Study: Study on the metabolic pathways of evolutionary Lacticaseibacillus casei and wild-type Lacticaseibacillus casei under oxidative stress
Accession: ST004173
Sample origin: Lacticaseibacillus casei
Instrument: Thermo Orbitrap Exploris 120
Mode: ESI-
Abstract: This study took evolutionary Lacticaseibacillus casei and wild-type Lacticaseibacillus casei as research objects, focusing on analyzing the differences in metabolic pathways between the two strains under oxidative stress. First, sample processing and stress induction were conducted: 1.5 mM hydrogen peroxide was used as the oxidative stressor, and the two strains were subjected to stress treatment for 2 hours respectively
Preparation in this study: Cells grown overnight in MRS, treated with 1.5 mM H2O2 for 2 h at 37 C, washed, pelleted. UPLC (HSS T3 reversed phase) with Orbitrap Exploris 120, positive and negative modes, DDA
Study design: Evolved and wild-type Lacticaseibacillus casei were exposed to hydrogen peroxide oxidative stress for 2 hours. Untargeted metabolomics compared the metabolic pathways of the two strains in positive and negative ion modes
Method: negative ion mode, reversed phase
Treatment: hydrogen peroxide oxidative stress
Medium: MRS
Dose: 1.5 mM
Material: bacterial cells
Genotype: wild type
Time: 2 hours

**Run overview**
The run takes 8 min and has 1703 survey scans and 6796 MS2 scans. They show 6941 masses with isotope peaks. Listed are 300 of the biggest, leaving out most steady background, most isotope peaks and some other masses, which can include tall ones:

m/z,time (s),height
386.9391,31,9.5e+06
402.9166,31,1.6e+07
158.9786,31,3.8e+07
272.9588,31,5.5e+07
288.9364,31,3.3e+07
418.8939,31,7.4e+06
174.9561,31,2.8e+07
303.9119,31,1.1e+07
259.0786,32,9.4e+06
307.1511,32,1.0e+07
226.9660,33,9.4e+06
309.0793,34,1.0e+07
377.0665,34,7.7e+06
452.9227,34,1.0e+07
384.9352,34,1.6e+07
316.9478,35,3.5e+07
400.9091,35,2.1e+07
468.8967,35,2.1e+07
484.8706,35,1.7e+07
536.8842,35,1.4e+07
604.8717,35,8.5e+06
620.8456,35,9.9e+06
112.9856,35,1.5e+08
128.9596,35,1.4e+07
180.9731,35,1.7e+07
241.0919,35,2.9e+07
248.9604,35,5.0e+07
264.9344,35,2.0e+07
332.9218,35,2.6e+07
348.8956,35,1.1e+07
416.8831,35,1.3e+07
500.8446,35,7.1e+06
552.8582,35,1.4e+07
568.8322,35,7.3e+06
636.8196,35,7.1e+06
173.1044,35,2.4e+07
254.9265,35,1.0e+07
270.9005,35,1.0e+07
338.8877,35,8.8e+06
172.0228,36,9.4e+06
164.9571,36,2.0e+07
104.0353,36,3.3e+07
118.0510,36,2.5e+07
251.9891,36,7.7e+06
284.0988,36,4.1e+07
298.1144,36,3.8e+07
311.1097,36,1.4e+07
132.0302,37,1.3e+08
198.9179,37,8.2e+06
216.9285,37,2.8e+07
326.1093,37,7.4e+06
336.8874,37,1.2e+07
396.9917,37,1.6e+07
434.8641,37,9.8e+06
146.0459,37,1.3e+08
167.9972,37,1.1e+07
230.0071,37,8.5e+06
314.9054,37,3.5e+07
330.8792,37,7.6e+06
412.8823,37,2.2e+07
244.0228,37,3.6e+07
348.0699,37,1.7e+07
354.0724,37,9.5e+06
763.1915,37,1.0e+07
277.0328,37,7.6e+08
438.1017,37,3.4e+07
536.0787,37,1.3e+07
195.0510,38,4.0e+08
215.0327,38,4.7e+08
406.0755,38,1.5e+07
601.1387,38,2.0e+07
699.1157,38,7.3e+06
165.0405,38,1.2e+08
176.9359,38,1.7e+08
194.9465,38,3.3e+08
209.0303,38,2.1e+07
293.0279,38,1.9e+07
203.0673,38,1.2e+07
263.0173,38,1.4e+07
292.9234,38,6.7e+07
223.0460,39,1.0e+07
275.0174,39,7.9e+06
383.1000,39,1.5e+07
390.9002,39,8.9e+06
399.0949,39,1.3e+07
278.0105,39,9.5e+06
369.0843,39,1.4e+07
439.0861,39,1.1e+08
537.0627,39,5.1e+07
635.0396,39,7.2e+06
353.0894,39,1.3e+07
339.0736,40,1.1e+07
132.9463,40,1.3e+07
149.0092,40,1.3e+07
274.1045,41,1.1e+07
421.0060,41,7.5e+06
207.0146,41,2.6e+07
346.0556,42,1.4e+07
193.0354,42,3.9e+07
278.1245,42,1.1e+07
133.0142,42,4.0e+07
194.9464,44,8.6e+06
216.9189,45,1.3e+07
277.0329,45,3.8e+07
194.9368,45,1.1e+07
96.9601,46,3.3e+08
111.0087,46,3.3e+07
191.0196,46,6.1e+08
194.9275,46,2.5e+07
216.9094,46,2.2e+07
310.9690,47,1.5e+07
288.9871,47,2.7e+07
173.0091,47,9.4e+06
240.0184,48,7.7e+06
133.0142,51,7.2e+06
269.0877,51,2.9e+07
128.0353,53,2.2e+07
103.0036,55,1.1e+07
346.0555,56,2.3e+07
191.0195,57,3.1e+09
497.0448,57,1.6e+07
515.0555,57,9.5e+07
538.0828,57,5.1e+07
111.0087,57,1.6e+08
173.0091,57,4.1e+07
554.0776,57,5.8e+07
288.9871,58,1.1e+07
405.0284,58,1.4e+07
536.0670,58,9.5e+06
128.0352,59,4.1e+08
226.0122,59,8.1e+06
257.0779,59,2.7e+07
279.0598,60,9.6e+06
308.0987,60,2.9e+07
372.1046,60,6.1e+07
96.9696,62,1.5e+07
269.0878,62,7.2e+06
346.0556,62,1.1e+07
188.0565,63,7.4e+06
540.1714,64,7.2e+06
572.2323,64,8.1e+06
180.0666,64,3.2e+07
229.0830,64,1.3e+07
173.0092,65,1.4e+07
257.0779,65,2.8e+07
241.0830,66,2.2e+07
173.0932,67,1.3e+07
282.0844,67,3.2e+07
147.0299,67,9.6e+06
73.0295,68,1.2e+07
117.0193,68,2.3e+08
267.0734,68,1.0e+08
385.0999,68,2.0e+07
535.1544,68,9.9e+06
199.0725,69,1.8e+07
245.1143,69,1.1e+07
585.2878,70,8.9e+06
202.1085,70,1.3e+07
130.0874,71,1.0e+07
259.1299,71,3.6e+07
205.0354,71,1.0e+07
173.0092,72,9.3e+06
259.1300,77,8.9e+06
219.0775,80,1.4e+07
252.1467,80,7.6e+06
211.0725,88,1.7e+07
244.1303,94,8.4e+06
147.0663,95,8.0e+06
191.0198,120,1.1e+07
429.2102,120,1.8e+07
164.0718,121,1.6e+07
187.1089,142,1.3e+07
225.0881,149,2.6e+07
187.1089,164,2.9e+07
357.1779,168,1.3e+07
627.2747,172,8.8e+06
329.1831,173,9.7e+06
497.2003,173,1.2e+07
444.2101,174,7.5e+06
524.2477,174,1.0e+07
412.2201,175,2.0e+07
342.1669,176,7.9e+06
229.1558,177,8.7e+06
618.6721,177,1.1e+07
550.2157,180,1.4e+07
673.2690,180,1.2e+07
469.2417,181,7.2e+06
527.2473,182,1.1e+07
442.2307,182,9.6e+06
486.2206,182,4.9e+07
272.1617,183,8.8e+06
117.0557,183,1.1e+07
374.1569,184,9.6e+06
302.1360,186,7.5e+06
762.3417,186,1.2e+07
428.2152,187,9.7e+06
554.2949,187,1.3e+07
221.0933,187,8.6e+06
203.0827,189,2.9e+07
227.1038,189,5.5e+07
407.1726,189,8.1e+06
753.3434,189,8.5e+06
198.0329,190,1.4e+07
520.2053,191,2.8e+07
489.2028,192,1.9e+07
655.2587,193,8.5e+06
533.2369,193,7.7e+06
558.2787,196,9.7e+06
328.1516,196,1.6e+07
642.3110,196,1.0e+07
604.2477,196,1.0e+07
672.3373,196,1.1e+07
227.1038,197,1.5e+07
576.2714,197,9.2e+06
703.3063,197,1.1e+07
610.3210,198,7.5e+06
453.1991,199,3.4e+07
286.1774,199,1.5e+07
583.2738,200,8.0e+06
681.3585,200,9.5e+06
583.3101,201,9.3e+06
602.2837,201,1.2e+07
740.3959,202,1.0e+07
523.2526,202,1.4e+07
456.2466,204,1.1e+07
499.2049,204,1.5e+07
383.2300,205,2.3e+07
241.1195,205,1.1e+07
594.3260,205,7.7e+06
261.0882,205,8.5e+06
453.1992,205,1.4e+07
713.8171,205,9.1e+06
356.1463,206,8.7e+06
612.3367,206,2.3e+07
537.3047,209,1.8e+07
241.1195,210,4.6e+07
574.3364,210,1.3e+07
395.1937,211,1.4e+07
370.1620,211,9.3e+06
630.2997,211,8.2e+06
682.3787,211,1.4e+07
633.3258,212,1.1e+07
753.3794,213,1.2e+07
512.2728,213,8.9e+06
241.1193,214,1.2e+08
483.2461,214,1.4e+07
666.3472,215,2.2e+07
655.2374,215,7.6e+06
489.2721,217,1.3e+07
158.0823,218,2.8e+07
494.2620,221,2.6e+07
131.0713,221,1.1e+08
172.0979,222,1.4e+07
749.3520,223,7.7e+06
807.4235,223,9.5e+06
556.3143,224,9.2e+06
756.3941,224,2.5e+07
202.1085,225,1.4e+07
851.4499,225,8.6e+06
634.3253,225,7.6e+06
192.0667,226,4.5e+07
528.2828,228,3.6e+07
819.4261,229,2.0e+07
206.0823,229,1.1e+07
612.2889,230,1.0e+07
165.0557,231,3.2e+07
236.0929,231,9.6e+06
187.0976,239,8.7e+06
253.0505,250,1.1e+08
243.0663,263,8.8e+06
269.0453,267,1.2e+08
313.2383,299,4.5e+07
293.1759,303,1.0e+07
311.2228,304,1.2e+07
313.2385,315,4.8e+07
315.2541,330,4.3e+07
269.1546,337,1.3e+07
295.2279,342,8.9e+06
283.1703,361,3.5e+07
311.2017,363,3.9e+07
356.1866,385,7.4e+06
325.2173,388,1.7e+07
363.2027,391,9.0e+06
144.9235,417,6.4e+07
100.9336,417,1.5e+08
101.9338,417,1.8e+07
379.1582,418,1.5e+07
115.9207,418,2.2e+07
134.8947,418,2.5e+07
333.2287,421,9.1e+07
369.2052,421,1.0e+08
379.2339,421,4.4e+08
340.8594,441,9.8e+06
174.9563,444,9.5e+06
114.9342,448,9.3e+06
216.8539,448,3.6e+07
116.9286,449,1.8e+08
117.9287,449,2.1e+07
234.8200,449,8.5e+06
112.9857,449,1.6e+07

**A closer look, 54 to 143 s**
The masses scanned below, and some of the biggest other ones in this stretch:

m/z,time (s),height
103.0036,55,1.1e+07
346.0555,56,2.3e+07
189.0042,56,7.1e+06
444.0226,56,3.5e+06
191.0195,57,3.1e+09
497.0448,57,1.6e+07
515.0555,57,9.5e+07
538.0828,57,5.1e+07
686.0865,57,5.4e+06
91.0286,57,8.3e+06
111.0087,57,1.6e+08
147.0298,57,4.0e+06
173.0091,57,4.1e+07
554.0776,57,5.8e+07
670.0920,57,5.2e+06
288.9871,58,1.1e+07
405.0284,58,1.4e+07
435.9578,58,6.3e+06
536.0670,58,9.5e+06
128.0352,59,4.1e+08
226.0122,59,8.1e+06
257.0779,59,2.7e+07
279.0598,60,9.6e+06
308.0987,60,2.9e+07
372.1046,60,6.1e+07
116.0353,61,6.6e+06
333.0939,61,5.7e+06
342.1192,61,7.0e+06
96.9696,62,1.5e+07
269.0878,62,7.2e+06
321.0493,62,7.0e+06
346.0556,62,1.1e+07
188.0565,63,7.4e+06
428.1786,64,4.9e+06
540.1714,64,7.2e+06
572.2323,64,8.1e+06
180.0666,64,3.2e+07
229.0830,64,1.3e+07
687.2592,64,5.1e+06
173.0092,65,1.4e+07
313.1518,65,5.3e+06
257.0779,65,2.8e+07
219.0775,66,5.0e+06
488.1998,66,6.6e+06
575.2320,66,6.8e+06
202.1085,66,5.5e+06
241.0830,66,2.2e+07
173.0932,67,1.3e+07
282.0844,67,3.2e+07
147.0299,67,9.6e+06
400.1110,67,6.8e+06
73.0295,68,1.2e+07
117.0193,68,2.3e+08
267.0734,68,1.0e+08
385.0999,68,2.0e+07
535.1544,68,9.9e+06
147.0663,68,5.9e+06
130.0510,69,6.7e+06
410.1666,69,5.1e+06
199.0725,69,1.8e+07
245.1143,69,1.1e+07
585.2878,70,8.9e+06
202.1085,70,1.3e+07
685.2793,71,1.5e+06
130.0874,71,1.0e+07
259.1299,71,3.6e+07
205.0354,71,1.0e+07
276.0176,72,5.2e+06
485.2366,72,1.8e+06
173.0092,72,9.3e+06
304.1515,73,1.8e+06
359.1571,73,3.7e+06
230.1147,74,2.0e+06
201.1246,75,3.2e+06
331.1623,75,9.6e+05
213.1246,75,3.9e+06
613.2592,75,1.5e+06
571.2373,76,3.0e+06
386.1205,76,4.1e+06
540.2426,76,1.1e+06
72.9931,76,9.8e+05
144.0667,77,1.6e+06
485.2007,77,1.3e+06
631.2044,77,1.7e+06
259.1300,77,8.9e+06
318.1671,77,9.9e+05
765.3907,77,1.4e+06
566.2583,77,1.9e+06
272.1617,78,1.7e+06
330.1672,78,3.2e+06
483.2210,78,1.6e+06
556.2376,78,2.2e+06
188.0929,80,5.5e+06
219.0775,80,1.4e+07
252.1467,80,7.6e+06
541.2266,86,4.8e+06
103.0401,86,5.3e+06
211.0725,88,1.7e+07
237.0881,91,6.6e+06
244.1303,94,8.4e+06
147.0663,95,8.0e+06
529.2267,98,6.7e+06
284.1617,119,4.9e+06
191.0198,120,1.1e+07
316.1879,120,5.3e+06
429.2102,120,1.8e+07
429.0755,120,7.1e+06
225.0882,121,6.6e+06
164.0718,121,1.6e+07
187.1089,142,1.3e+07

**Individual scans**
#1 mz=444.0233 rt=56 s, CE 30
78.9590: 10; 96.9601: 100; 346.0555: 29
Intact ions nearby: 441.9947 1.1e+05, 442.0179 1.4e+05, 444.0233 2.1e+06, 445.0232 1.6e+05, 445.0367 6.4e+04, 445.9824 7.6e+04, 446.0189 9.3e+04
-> Likely inorganic or metal-containing ion.

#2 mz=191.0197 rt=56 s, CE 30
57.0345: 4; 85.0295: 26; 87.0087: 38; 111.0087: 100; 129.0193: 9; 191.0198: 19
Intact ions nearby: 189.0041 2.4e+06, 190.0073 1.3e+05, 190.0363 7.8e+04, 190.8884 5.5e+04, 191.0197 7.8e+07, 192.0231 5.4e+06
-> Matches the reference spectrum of Citric acid. Formula C6H8O7, ion [M-H]-, structure O=C(O)CC(O)(CC(=O)O)C(=O)O. Stereochemistry is not determined.
Peak formulas, by exact mass: 191.0198 = C6H7O7- (precursor); 129.0193 = C5H5O4- (CH2O3 lost); 111.0087 = C5H3O3- (CH4O4 lost); 87.0087 = C3H3O3-; 85.0295 = C4H5O2-; 57.0345 = C3H5O-

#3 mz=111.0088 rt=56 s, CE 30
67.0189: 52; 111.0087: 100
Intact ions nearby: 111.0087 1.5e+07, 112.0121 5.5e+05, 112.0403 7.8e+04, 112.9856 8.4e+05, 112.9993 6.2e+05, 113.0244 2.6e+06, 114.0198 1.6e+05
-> Elutes with scan 2, whose fragments include this mass, so it may be a piece formed before the scan. Going by this scan only: [M-H]- of C5H4O3; best candidate, uncertain: 2-Furoic acid, O=C(O)c1ccco1.
Structure candidates for C5H4O3 [M-H]-, most likely first: 2-Furoic acid, O=C(O)c1ccco1 (51%); 4-hydroxycyclopent-4-ene-1,3-dione, O=C1C=C(O)C(=O)C1 (9%); 3-Furoic acid, O=C(O)c1ccoc1 (7%); 4-hydroxy-5-methylidenefuran-2-one, C=C1OC(=O)C=C1O (6%); something else (27%)
Peak formulas, by exact mass: 111.0087 = C5H3O3- (precursor); 67.0189 = C4H3O- (CO2 lost)

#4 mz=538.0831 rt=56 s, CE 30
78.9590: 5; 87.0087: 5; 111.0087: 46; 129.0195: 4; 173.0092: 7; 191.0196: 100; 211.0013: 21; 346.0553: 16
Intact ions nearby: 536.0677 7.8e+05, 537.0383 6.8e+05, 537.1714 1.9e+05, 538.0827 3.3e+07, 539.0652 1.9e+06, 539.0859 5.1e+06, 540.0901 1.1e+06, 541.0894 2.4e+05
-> C16H21N5O14P-; most likely C16H22N5O14P as [M-H]-. No structure assigned.
Structure candidates for C16H22N5O14P [M-H]-, most likely first: Nc1ncnc2c1ncn2C1OC(COP(=O)(O)OC(=O)C(O)C(O)C(O)C(O)C(=O)O)C(O)C1O (in silico) (6%); Nc1ncnc2c1ncn2C1OC(COP(=O)(O)OC(C(=O)O)C(O)C(O)C(O)C(=O)O)C(O)C1O (in silico) (6%); something else (88%)
Peak formulas, by exact mass: 211.0013 = C5H8O7P-; 191.0196 = C6H7O7-; 173.0092 = C6H5O6-; 129.0195 = C5H5O4-; 111.0087 = C5H3O3-; 87.0087 = C3H3O3-; 78.9590 = O3P-

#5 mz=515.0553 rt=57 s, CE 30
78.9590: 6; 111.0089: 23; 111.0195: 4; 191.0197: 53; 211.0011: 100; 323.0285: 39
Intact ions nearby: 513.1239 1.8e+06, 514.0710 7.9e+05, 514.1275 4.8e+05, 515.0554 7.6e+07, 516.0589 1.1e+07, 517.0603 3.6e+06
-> Best ion formula, uncertain: C15H20N2O16P-. Likely class: Pyrimidine nucleotides.
Peak formulas, by exact mass: 323.0285 = C9H12N2O9P-; 211.0011 = C5H8O7P-; 191.0197 = C6H7O7-; 111.0195 = C4H3N2O2-; 111.0089 = C5H3O3-; 78.9590 = O3P-

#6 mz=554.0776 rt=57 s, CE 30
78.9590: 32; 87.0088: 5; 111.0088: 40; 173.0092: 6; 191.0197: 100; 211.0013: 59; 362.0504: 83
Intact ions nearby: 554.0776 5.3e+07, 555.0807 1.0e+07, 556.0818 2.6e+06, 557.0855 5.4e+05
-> Best ion formula, uncertain: C16H21N5O15P-. Another ion of the same compound would help confirm this.
Peak formulas, by exact mass: 211.0013 = C5H8O7P-; 191.0197 = C6H7O7-; 173.0092 = C6H5O6-; 111.0088 = C5H3O3-; 87.0088 = C3H3O3-; 78.9590 = O3P-

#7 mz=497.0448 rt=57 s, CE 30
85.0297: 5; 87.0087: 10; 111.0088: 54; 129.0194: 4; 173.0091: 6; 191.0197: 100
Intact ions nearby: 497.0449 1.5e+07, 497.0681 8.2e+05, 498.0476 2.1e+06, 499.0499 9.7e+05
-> C15H18N2O15P-; most likely C15H21N2O16P as [M-H-H2O]-. No structure assigned. Another ion of the same compound would help confirm this.
Peak formulas, by exact mass: 191.0197 = C6H7O7-; 173.0091 = C6H5O6-; 129.0194 = C5H5O4-; 111.0088 = C5H3O3-; 87.0087 = C3H3O3-; 85.0297 = C4H5O2-

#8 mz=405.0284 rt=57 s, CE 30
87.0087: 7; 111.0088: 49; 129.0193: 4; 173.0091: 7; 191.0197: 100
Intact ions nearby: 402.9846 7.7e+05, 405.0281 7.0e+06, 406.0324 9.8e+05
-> Appears at about the same time as scan 2, and the two masses fit one molecule, C6H8O7, as [M-H]- there and [2M+Na-2H]- here. Going by this scan only: Tentative formulas, best first: C18H13O9S-, score 0.89. The first would be C18H14O9S as [M-H]-. Under C18H13O9S-: assigned ions: 191.0197 C6H7O7-, 173.0091 C6H5O6-, 129.0193 C5H5O4-, 111.0088 C5H3O3-, 87.0087 C3H3O3-. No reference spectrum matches.

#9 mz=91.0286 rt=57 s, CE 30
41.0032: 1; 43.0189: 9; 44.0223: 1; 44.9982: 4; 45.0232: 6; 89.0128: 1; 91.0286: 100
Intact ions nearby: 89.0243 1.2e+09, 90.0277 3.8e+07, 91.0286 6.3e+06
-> Neutral losses: CH2O2 to 45.0232. Fragments with one fitting formula: 43.0189 C2H3O-. Formula: undetermined. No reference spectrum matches.

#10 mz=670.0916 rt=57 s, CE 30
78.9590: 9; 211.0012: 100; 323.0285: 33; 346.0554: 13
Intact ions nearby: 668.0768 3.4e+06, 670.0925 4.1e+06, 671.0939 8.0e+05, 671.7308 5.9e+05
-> Formula: undetermined. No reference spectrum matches.

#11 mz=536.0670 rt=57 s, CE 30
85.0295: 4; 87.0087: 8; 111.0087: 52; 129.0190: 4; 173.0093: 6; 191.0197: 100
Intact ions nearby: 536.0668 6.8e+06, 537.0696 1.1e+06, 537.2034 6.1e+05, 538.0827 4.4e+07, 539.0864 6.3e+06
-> C16H19N5O14P-; most likely C16H20N5O14P as [M-H]-. No structure assigned.
Structure candidates for C16H20N5O14P [M-H]-, most likely first: Nc1nc2c(ncn2C2OC(COP(=O)(O)OC(=O)CC(O)(CC(=O)O)C(=O)O)C(O)C2O)c(=O)[nH]1 (in silico) (16%); something else (84%)
Peak formulas, by exact mass: 191.0197 = C6H7O7-; 173.0093 = C6H5O6-; 129.0190 = C5H5O4-; 111.0087 = C5H3O3-; 87.0087 = C3H3O3-; 85.0295 = C4H5O2-

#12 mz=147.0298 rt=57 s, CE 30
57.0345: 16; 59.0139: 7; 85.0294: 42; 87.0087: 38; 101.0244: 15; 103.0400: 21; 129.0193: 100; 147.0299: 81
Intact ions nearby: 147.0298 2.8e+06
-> The ion is C5H7O5-.
Peak formulas, by exact mass: 147.0299 = C5H7O5- (precursor); 129.0193 = C5H5O4- (H2O lost); 103.0400 = C4H7O3- (CO2 lost); 101.0244 = C4H5O3- (CH2O2 lost); 87.0087 = C3H3O3- (C2H4O2 lost); 85.0294 = C4H5O2- (CH2O3 lost); 59.0139 = C2H3O2- (C3H4O3 lost); 57.0345 = C3H5O- (C2H2O4 lost)

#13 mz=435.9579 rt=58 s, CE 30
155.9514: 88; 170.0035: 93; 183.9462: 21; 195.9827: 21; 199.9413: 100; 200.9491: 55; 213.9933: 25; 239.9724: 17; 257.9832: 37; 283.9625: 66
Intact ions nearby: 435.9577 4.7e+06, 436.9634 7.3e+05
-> Likely inorganic or metal-containing ion.

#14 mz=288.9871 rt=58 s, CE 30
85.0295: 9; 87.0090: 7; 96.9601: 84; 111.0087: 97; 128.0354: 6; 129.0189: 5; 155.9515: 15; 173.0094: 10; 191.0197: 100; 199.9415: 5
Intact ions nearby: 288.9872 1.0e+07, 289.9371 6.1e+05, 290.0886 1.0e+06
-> The ion is C6H9O11S-.
Peak formulas, by exact mass: 191.0197 = C6H7O7- (H2O4S lost); 129.0189 = C5H5O4-; 111.0087 = C5H3O3-; 96.9601 = HO4S-; 87.0090 = C3H3O3-; 85.0295 = C4H5O2-

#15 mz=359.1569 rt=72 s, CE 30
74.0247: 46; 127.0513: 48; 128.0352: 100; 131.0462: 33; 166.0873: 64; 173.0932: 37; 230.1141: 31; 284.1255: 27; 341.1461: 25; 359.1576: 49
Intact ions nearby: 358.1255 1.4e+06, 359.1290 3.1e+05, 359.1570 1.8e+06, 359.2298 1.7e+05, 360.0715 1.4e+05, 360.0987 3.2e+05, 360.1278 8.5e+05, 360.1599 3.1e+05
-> The ion is C14H23N4O7-.
Peak formulas, by exact mass: 359.1576 = C14H23N4O7- (precursor); 341.1461 = C14H21N4O6- (H2O lost); 284.1255 = C12H18N3O5- (C2H5NO2 lost); 230.1141 = C9H16N3O4-; 173.0932 = C7H13N2O3-; 166.0873 = C9H12NO2-; 131.0462 = C4H7N2O3-; 128.0352 = C5H6NO3-; 127.0513 = C5H7N2O2-; 74.0247 = C2H4NO2-

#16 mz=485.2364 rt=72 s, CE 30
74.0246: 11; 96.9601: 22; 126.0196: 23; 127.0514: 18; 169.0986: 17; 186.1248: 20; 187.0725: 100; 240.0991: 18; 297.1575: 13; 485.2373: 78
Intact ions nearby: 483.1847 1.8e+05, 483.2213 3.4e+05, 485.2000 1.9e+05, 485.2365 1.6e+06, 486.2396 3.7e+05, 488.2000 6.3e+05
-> C20H33N6O8-; most likely C20H34N6O8 as [M-H]-. No structure assigned.
Peak formulas, by exact mass: 485.2373 = C20H33N6O8- (precursor); 297.1575 = C13H21N4O4-; 240.0991 = C10H14N3O4-; 187.0725 = C7H11N2O4-; 186.1248 = C8H16N3O2-; 169.0986 = C8H13N2O2-; 127.0514 = C5H7N2O2-; 126.0196 = C5H4NO3-; 74.0246 = C2H4NO2-

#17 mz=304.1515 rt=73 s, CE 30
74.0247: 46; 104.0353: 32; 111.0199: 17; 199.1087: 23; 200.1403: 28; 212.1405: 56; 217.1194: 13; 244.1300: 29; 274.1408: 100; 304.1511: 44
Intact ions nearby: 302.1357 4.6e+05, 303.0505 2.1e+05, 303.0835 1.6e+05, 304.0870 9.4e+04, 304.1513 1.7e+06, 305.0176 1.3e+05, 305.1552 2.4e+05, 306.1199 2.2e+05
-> The ion is C12H22N3O6-.
Peak formulas, by exact mass: 304.1511 = C12H22N3O6- (precursor); 274.1408 = C11H20N3O5- (CH2O lost); 244.1300 = C10H18N3O4- (C2H4O2 lost); 217.1194 = C9H17N2O4- (C3H5NO2 lost); 212.1405 = C10H18N3O2- (C2H4O4 lost); 200.1403 = C9H18N3O2-; 199.1087 = C9H15N2O3-; 111.0199 = C4H3N2O2-; 104.0353 = C3H6NO3-; 74.0247 = C2H4NO2-

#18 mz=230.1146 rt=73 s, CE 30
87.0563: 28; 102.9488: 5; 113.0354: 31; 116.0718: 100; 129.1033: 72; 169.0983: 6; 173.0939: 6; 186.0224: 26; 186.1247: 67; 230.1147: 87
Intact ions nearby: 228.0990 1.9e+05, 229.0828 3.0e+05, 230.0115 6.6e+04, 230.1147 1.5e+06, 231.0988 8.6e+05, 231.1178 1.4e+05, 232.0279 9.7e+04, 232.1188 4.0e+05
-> Appears at about the same time as scan 15, whose fragments include this mass, so it may be a piece broken off in the ion source. From this scan alone: The ion is C9H16N3O4-.
Peak formulas, by exact mass: 230.1147 = C9H16N3O4- (precursor); 186.1247 = C8H16N3O2- (CO2 lost); 173.0939 = C7H13N2O3- (C2H3NO lost); 169.0983 = C8H13N2O2- (CH3NO2 lost); 129.1033 = C6H13N2O-; 116.0718 = C5H10NO2-; 113.0354 = C4H5N2O2-; 87.0563 = C3H7N2O-

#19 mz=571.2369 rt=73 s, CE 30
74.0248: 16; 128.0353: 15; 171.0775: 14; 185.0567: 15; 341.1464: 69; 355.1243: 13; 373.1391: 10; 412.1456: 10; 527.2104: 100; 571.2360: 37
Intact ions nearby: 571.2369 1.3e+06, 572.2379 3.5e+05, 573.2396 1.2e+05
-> The ion is C23H35N6O11-.
Peak formulas, by exact mass: 571.2360 = C23H35N6O11- (precursor); 527.2104 = C21H31N6O10- (C2H4O lost); 373.1391 = C17H19N5O5-•; 355.1243 = C13H23O11-; 341.1464 = C14H21N4O6-; 185.0567 = C7H9N2O4-; 171.0775 = C7H11N2O3-; 128.0353 = C5H6NO3-; 74.0248 = C2H4NO2-

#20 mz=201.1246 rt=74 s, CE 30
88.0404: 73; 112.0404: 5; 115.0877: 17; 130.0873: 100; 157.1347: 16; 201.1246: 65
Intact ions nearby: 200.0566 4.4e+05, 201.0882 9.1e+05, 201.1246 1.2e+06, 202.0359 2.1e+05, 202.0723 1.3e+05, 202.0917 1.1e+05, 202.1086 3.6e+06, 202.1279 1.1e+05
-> C9H17N2O3-; most likely C9H18N2O3 as [M-H]-. No structure assigned.
Peak formulas, by exact mass: 201.1246 = C9H17N2O3- (precursor); 157.1347 = C8H17N2O- (CO2 lost); 130.0873 = C6H12NO2- (C3H5NO lost); 115.0877 = C5H11N2O- (C4H6O2 lost); 112.0404 = C5H6NO2- (C4H11NO lost); 88.0404 = C3H6NO2-

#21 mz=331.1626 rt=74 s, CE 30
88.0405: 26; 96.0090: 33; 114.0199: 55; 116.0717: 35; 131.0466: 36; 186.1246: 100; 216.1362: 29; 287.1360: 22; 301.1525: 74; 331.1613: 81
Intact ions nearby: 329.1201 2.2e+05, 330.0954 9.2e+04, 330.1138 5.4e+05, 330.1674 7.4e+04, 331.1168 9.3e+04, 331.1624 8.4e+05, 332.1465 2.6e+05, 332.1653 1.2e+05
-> C13H23N4O6-; most likely C13H24N4O6 as [M-H]-. No structure assigned.
Peak formulas, by exact mass: 331.1613 = C13H23N4O6- (precursor); 301.1525 = C12H21N4O5- (CH2O lost); 287.1360 = C11H19N4O5- (C2H4O lost); 216.1362 = C9H18N3O3-; 186.1246 = C8H16N3O2-; 131.0466 = C4H7N2O3-; 116.0717 = C5H10NO2-; 114.0199 = C4H4NO3-; 96.0090 = C4H2NO2-; 88.0405 = C3H6NO2-

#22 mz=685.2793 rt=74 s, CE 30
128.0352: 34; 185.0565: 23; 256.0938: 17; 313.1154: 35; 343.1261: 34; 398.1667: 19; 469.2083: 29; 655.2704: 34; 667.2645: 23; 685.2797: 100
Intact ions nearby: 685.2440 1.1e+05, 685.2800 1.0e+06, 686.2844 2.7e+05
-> Level 4: C23H46FN4O18-.
Peak formulas, by exact mass: 685.2797 = C23H46FN4O18- (precursor); 655.2704 = C22H44FN4O17- (CH2O lost); 469.2083 = C20H34FO11-; 398.1667 = C15H28NO11-; 256.0938 = C10H14N3O5-; 185.0565 = C7H9N2O4-; 128.0352 = C5H6NO3-

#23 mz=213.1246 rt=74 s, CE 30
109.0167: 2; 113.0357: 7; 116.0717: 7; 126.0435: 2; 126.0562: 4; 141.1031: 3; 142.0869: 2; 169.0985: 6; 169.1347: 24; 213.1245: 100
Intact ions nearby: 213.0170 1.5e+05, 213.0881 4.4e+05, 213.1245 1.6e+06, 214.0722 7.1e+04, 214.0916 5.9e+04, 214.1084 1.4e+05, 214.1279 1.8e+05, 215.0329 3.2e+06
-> The ion is C10H17N2O3-. Likely class: Carboxylic acids and derivatives.
Peak formulas, by exact mass: 213.1245 = C10H17N2O3- (precursor); 169.1347 = C9H17N2O- (CO2 lost); 169.0985 = C8H13N2O2- (C2H4O lost); 142.0869 = C7H12NO2- (C3H5NO lost); 141.1031 = C7H13N2O- (C3H4O2 lost); 126.0562 = C6H8NO2- (C4H9NO lost); 116.0717 = C5H10NO2- (C5H7NO lost); 113.0357 = C4H5N2O2-

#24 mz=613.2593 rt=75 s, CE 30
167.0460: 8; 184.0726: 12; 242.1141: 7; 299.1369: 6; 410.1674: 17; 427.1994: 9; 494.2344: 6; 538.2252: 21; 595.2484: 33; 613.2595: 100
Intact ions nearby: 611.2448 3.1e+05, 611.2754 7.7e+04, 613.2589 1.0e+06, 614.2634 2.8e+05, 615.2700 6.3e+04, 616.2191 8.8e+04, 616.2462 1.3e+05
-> C24H37N8O11-; most likely C24H38N8O11 as [M-H]-. No structure assigned.
Peak formulas, by exact mass: 613.2595 = C24H37N8O11- (precursor); 595.2484 = C24H35N8O10- (H2O lost); 538.2252 = C22H32N7O9- (C2H5NO2 lost); 427.1994 = C22H27N4O5-; 242.1141 = C10H16N3O4-; 184.0726 = C7H10N3O3-; 167.0460 = C7H7N2O3-

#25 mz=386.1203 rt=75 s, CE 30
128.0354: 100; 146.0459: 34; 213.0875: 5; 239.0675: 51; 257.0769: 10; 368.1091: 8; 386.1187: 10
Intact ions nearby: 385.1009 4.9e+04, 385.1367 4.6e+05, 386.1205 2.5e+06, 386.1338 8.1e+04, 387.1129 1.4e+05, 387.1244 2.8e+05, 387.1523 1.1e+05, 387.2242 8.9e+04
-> The ion is C15H20N3O9-.
Peak formulas, by exact mass: 386.1187 = C15H20N3O9- (precursor); 368.1091 = C15H18N3O8- (H2O lost); 257.0769 = C10H13N2O6-; 239.0675 = C10H11N2O5-; 213.0875 = C9H13N2O4-; 146.0459 = C5H8NO4-; 128.0354 = C5H6NO3-

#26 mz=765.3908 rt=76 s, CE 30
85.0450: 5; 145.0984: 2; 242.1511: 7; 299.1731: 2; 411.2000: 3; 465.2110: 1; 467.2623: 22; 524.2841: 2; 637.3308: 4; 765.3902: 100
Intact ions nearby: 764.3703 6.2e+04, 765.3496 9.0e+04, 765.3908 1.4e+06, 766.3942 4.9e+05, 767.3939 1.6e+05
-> C33H53N10O11-; most likely C33H54N10O11 as [M-H]-. No structure assigned.
Peak formulas, by exact mass: 765.3902 = C33H53N10O11- (precursor); 637.3308 = C28H45N8O9-; 465.2110 = C20H29N6O7-; 242.1511 = C11H20N3O3-; 145.0984 = C6H13N2O2-

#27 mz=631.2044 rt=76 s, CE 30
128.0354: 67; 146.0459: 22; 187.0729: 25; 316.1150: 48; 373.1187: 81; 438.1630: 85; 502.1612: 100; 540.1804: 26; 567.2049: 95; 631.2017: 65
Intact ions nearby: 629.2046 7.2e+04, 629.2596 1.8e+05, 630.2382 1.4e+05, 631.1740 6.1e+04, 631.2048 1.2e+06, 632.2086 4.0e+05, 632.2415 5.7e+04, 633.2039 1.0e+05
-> C24H35N6O12S-; most likely C24H36N6O12S as [M-H]-. No structure assigned.
Structure candidates for C24H36N6O12S [M-H]-, most likely first: CS(=O)CCC(NC(=O)CNC(=O)C1CCC(=O)N1)C(=O)N1CC(O)CC1C(=O)NCC(=O)NC(CCC(=O)O)C(=O)O (in silico) (14%); something else (86%)
Peak formulas, by exact mass: 631.2017 = C24H35N6O12S- (precursor); 567.2049 = C23H31N6O11- (CH4OS lost); 502.1612 = C19H28N5O9S-; 316.1150 = C12H18N3O7-; 146.0459 = C5H8NO4-; 128.0354 = C5H6NO3-

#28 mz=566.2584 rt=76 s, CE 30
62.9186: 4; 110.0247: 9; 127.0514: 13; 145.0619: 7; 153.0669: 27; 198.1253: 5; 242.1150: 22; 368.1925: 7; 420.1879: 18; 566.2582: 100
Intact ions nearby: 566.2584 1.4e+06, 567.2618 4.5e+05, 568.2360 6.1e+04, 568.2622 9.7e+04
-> C24H36N7O9-; most likely C24H37N7O9 as [M-H]-. No structure assigned.
Peak formulas, by exact mass: 566.2582 = C24H36N7O9- (precursor); 420.1879 = C19H26N5O6-; 368.1925 = C15H30NO9-; 198.1253 = C9H16N3O2-; 153.0669 = C7H9N2O2-; 145.0619 = C5H9N2O3-; 127.0514 = C5H7N2O2-; 110.0247 = C5H4NO2-

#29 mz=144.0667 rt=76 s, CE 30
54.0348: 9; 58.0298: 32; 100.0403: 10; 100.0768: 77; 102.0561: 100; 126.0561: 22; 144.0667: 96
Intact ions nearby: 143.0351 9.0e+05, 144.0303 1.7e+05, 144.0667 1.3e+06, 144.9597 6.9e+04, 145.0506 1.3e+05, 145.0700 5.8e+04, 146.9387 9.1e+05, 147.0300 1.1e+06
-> C6H11NO3, seen as [M-H]-. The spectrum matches 4-acetamidobutanoate, C(CCC(=O)O)NC(C)=O (MSI level 2).
Peak formulas, by exact mass: 144.0667 = C6H10NO3- (precursor); 126.0561 = C6H8NO2- (H2O lost); 102.0561 = C4H8NO2- (C2H2O lost); 100.0768 = C5H10NO- (CO2 lost); 58.0298 = C2H4NO- (C4H6O2 lost); 54.0348 = C3H4N- (C3H6O3 lost)

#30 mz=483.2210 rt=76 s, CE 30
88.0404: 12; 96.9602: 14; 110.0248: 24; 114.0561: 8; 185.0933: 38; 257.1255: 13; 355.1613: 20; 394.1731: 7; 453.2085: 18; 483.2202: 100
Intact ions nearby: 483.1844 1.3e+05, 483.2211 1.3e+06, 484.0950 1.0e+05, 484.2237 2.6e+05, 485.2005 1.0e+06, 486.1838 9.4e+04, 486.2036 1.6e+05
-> C20H31N6O8-; most likely C20H32N6O8 as [M-H]-. No structure assigned.
Peak formulas, by exact mass: 483.2202 = C20H31N6O8- (precursor); 394.1731 = C17H24N5O6- (C3H7NO2 lost); 355.1613 = C15H23N4O6-; 257.1255 = C10H17N4O4-; 185.0933 = C8H13N2O3-; 114.0561 = C5H8NO2-; 110.0248 = C5H4NO2-; 88.0404 = C3H6NO2-

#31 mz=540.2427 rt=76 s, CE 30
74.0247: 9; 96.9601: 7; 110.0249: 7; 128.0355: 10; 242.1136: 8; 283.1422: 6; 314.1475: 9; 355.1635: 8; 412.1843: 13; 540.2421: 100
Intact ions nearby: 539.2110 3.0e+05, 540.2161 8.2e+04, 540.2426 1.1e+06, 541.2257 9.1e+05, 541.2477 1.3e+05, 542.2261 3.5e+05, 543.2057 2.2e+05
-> Fragments with one fitting formula: 128.0355 C5H6NO3-, 110.0249 C5H4NO2-, 74.0247 C2H4NO2-. Often a marker: 74.0247 (glycinate); isomers are possible. Formula: undetermined. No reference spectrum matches.

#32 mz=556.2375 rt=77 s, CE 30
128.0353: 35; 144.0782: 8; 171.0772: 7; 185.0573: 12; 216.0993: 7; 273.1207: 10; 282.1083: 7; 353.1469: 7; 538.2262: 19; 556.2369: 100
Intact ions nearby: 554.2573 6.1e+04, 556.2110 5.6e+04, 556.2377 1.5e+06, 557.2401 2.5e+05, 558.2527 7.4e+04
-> The ion is C22H34N7O10-.
Peak formulas, by exact mass: 556.2369 = C22H34N7O10- (precursor); 538.2262 = C22H32N7O9- (H2O lost); 353.1469 = C15H21N4O6-; 282.1083 = C10H14N6O4-•; 273.1207 = C10H17N4O5-; 216.0993 = C8H14N3O4-; 171.0772 = C7H11N2O3-; 144.0782 = C5H10N3O2-; 128.0353 = C5H6NO3-

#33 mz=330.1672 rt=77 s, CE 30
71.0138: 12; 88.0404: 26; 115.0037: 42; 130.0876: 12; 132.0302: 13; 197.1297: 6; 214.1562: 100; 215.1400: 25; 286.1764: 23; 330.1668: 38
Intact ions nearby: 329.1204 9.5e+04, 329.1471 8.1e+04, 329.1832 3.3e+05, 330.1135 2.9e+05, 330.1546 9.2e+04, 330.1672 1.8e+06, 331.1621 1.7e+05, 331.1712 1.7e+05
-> The ion is C14H24N3O6-.
Peak formulas, by exact mass: 330.1668 = C14H24N3O6- (precursor); 286.1764 = C13H24N3O4- (CO2 lost); 215.1400 = C10H19N2O3-; 214.1562 = C10H20N3O2-; 197.1297 = C10H17N2O2-; 132.0302 = C4H6NO4-; 130.0876 = C6H12NO2-; 115.0037 = C4H3O4-; 88.0404 = C3H6NO2-; 71.0138 = C3H3O2-

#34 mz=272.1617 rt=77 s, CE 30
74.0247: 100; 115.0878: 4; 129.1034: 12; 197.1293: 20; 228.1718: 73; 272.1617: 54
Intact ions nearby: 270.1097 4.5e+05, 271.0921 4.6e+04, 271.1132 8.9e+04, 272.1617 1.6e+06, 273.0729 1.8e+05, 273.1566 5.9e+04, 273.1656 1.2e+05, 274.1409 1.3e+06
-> The ion is C12H22N3O4-.
Peak formulas, by exact mass: 272.1617 = C12H22N3O4- (precursor); 228.1718 = C11H22N3O2- (CO2 lost); 197.1293 = C10H17N2O2- (C2H5NO2 lost); 129.1034 = C6H13N2O-; 115.0878 = C5H11N2O-; 74.0247 = C2H4NO2-

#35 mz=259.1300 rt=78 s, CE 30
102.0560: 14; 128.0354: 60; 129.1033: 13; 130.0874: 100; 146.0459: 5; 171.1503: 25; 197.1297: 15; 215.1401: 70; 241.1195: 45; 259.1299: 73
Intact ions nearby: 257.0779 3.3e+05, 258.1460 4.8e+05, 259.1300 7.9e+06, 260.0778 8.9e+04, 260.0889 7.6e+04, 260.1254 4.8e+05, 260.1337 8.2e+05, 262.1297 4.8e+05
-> Tentatively Leu-Glu, CC(C)CC(N)C(=O)NC(CCC(=O)O)C(=O)O or a related isomer (C11H20N2O5, [M-H]-).
Structure candidates for C11H20N2O5 [M-H]-, most likely first: Leu-Glu, CC(C)CC(N)C(=O)NC(CCC(=O)O)C(=O)O (10%); Isoleucylglutamate, CCC(C)C(N)C(=O)NC(CCC(=O)O)C(=O)O (7%); something else (83%)
Peak formulas, by exact mass: 259.1299 = C11H19N2O5- (precursor); 241.1195 = C11H17N2O4- (H2O lost); 215.1401 = C10H19N2O3- (CO2 lost); 197.1297 = C10H17N2O2- (CH2O3 lost); 171.1503 = C9H19N2O- (C2O4 lost); 146.0459 = C5H8NO4-; 130.0874 = C6H12NO2-; 129.1033 = C6H13N2O-; 128.0354 = C5H6NO3-; 102.0560 = C4H8NO2-

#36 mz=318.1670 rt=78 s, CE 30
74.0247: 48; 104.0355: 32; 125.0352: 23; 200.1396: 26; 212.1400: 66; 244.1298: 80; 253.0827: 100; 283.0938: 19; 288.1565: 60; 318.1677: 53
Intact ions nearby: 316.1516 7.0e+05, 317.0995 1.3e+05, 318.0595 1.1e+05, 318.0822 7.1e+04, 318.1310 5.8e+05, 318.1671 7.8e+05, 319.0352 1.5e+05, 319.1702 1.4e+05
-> The ion is C13H24N3O6-.
Peak formulas, by exact mass: 318.1677 = C13H24N3O6- (precursor); 288.1565 = C12H22N3O5- (CH2O lost); 244.1298 = C10H18N3O4- (C3H6O2 lost); 212.1400 = C10H18N3O2-; 200.1396 = C9H18N3O2-; 125.0352 = C5H5N2O2-; 104.0355 = C3H6NO3-; 74.0247 = C2H4NO2-

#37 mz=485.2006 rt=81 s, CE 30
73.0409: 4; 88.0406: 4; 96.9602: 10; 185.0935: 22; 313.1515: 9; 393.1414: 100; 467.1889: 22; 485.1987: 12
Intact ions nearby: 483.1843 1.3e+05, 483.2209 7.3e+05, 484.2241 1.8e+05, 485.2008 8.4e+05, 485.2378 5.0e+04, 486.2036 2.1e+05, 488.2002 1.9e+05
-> Neutral losses: H2O to 467.1889. Formula: undetermined. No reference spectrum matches.

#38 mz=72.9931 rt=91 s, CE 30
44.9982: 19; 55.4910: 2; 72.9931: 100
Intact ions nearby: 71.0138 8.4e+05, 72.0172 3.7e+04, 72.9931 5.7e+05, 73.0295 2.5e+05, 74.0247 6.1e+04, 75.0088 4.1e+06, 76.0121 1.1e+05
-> The ion is C2HO3-. A better scan would help confirm this.
Structure candidates for C2H2O3 [M-H]-, most likely first: glyoxylate, O=CC(=O)O (18%); something else (82%)
Peak formulas, by exact mass: 72.9931 = C2HO3- (precursor); 44.9982 = CHO2- (CO lost)

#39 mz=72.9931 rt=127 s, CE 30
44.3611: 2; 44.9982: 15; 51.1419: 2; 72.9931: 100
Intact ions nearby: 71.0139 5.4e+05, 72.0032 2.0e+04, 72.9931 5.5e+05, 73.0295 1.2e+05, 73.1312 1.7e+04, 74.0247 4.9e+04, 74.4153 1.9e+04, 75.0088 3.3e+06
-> The ion is C2HO3-. A better scan would help confirm this.
Structure candidates for C2H2O3 [M-H]-, most likely first: glyoxylate, O=CC(=O)O (19%); something else (81%)
Peak formulas, by exact mass: 72.9931 = C2HO3- (precursor); 44.9982 = CHO2- (CO lost)

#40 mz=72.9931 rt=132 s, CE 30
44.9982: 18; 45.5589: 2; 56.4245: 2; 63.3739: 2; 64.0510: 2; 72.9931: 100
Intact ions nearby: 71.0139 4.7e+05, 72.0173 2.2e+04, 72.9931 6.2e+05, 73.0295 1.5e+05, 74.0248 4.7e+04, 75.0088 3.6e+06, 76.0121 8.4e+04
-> The ion is C2HO3-.
Structure candidates for C2H2O3 [M-H]-, most likely first: glyoxylate, O=CC(=O)O (11%); something else (89%)
Peak formulas, by exact mass: 72.9931 = C2HO3- (precursor); 44.9982 = CHO2- (CO lost)

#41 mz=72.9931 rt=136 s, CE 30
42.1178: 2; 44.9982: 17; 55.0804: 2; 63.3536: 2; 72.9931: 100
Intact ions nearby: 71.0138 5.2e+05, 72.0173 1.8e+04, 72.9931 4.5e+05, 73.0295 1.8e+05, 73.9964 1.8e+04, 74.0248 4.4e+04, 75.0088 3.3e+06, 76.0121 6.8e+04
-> The ion is C2HO3-. A better scan would help confirm this.
Structure candidates for C2H2O3 [M-H]-, most likely first: glyoxylate, O=CC(=O)O (19%); something else (81%)
Peak formulas, by exact mass: 72.9931 = C2HO3- (precursor); 44.9982 = CHO2- (CO lost)

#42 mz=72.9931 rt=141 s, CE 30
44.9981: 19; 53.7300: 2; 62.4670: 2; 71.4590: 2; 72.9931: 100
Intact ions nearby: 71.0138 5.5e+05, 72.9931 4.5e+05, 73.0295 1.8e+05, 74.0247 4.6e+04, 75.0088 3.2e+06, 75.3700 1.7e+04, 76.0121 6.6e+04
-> C2HO3-; most likely C2H2O3 as [M-H]-. No structure assigned. A better scan would help confirm this.
Structure candidates for C2H2O3 [M-H]-, most likely first: glyoxylate, O=CC(=O)O (38%); 3-hydroxyoxiran-2-one, O=C1OC1O (5%); 2,4-dioxabicyclo[1.1.0]butan-1-ol, OC12OC1O2 (4%); something else (53%)
Peak formulas, by exact mass: 72.9931 = C2HO3- (precursor); 44.9981 = CHO2- (CO lost)

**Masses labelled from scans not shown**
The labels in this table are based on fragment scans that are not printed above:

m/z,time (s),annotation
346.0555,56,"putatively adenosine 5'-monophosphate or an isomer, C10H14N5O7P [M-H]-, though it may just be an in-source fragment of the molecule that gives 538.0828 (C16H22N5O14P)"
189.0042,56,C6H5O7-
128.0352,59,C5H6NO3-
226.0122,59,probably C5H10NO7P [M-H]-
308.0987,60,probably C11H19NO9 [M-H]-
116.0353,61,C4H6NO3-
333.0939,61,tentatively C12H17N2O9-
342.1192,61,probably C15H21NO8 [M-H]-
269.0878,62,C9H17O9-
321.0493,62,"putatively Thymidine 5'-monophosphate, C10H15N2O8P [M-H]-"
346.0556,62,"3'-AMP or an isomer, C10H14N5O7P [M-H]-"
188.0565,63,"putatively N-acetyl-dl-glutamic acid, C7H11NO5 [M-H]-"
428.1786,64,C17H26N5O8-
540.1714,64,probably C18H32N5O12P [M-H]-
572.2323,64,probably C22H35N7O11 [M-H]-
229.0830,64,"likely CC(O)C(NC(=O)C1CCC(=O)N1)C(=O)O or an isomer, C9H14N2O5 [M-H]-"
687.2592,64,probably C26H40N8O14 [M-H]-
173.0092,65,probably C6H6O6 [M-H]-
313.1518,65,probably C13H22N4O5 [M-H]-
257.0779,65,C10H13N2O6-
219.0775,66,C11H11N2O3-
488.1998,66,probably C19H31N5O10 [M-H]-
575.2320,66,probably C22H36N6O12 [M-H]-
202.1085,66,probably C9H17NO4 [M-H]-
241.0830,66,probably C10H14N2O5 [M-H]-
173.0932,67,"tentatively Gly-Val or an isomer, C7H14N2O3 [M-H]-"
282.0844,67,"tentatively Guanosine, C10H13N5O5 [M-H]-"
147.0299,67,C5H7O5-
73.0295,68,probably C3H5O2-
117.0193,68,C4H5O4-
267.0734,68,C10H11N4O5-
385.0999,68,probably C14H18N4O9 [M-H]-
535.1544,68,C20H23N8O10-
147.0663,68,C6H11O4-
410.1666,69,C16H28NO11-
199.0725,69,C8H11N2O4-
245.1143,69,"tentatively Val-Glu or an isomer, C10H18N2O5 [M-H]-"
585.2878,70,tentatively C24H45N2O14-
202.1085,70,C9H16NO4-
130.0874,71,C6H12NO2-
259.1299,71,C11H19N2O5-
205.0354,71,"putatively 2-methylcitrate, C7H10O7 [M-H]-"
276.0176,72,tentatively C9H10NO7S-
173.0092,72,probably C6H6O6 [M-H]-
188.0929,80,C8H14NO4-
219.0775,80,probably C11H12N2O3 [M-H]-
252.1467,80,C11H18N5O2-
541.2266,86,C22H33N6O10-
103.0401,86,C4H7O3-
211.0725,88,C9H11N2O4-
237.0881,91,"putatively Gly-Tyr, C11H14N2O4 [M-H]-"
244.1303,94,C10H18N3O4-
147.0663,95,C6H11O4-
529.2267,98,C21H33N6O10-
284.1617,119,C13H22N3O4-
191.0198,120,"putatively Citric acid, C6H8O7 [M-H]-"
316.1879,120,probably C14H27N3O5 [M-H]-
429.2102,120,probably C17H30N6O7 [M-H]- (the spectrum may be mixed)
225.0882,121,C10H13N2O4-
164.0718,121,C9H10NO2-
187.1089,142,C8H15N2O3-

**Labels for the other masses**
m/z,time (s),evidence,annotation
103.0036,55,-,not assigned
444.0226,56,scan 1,probably an inorganic or metal-containing ion
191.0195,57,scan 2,"putatively Citric acid, C6H8O7 [M-H]-"
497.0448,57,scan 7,probably C15H21N2O16P [M-H-H2O]-
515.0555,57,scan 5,tentatively C15H20N2O16P-
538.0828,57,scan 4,probably C16H22N5O14P [M-H]-
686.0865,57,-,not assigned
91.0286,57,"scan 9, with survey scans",probably an isotope peak of 89.0243
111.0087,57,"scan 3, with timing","tentatively 2-Furoic acid, C5H4O3 [M-H]-, though it may just be an in-source fragment of the molecule that gives 191.0195 (putatively Citric acid)"
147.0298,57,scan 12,C5H7O5-
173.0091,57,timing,probably [M-H-H2O]- of the molecule that gives 191.0195 (putatively Citric acid)
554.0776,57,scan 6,tentatively C16H21N5O15P-
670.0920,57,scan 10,not assigned
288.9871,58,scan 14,C6H9O11S-
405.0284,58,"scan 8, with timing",probably [2M+Na-2H]- of the molecule that gives 191.0195 (putatively Citric acid)
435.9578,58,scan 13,probably an inorganic or metal-containing ion
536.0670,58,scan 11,probably C16H20N5O14P [M-H]-
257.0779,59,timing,probably [2M-H]- of the molecule that gives 128.0352 (C5H7NO3)
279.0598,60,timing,probably [2M+Na-2H]- of the molecule that gives 128.0352 (C5H7NO3)
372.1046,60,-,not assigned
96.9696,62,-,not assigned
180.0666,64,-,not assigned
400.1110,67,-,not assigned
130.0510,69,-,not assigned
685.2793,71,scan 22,C23H46FN4O18-
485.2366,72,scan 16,probably C20H34N6O8 [M-H]-
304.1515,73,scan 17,C12H22N3O6-
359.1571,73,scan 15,C14H23N4O7-
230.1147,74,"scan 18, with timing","C9H16N3O4-, probably an in-source fragment of the molecule that gives 359.1571 (C14H23N4O7-)"
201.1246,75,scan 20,probably C9H18N2O3 [M-H]-
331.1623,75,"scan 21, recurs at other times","probably C13H24N4O6 [M-H]- (perhaps background, or a peak's tail)"
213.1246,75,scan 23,C10H17N2O3-
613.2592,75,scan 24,probably C24H38N8O11 [M-H]-
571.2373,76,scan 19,C23H35N6O11-
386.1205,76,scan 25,C15H20N3O9-
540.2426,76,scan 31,not assigned
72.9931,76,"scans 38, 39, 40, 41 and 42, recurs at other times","probably C2H2O3 [M-H]- (perhaps background, or a peak's tail)"
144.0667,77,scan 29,"putatively 4-acetamidobutanoate, C6H11NO3 [M-H]-"
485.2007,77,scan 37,not assigned
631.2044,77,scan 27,probably C24H36N6O12S [M-H]-
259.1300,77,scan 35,"tentatively Leu-Glu or an isomer, C11H20N2O5 [M-H]-"
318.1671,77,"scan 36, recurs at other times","C13H24N3O6- (perhaps background, or a peak's tail)"
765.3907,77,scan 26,probably C33H54N10O11 [M-H]-
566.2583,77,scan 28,probably C24H37N7O9 [M-H]-
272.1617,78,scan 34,C12H22N3O4-
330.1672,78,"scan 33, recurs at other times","C14H24N3O6- (perhaps background, or a peak's tail)"
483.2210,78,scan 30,probably C20H32N6O8 [M-H]-
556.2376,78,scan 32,C22H34N7O10-
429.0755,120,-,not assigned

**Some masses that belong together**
- At 57 s, 3 masses probably come from one molecule, putatively Citric acid (C6H8O7): 191.0195 [M-H]-, 173.0091 [M-H-H2O]- and 405.0284 [2M+Na-2H]-.
- At 59 s, 3 masses probably come from one molecule, C5H7NO3: 128.0352 [M-H]-, 257.0779 [2M-H]- and 279.0598 [2M+Na-2H]-.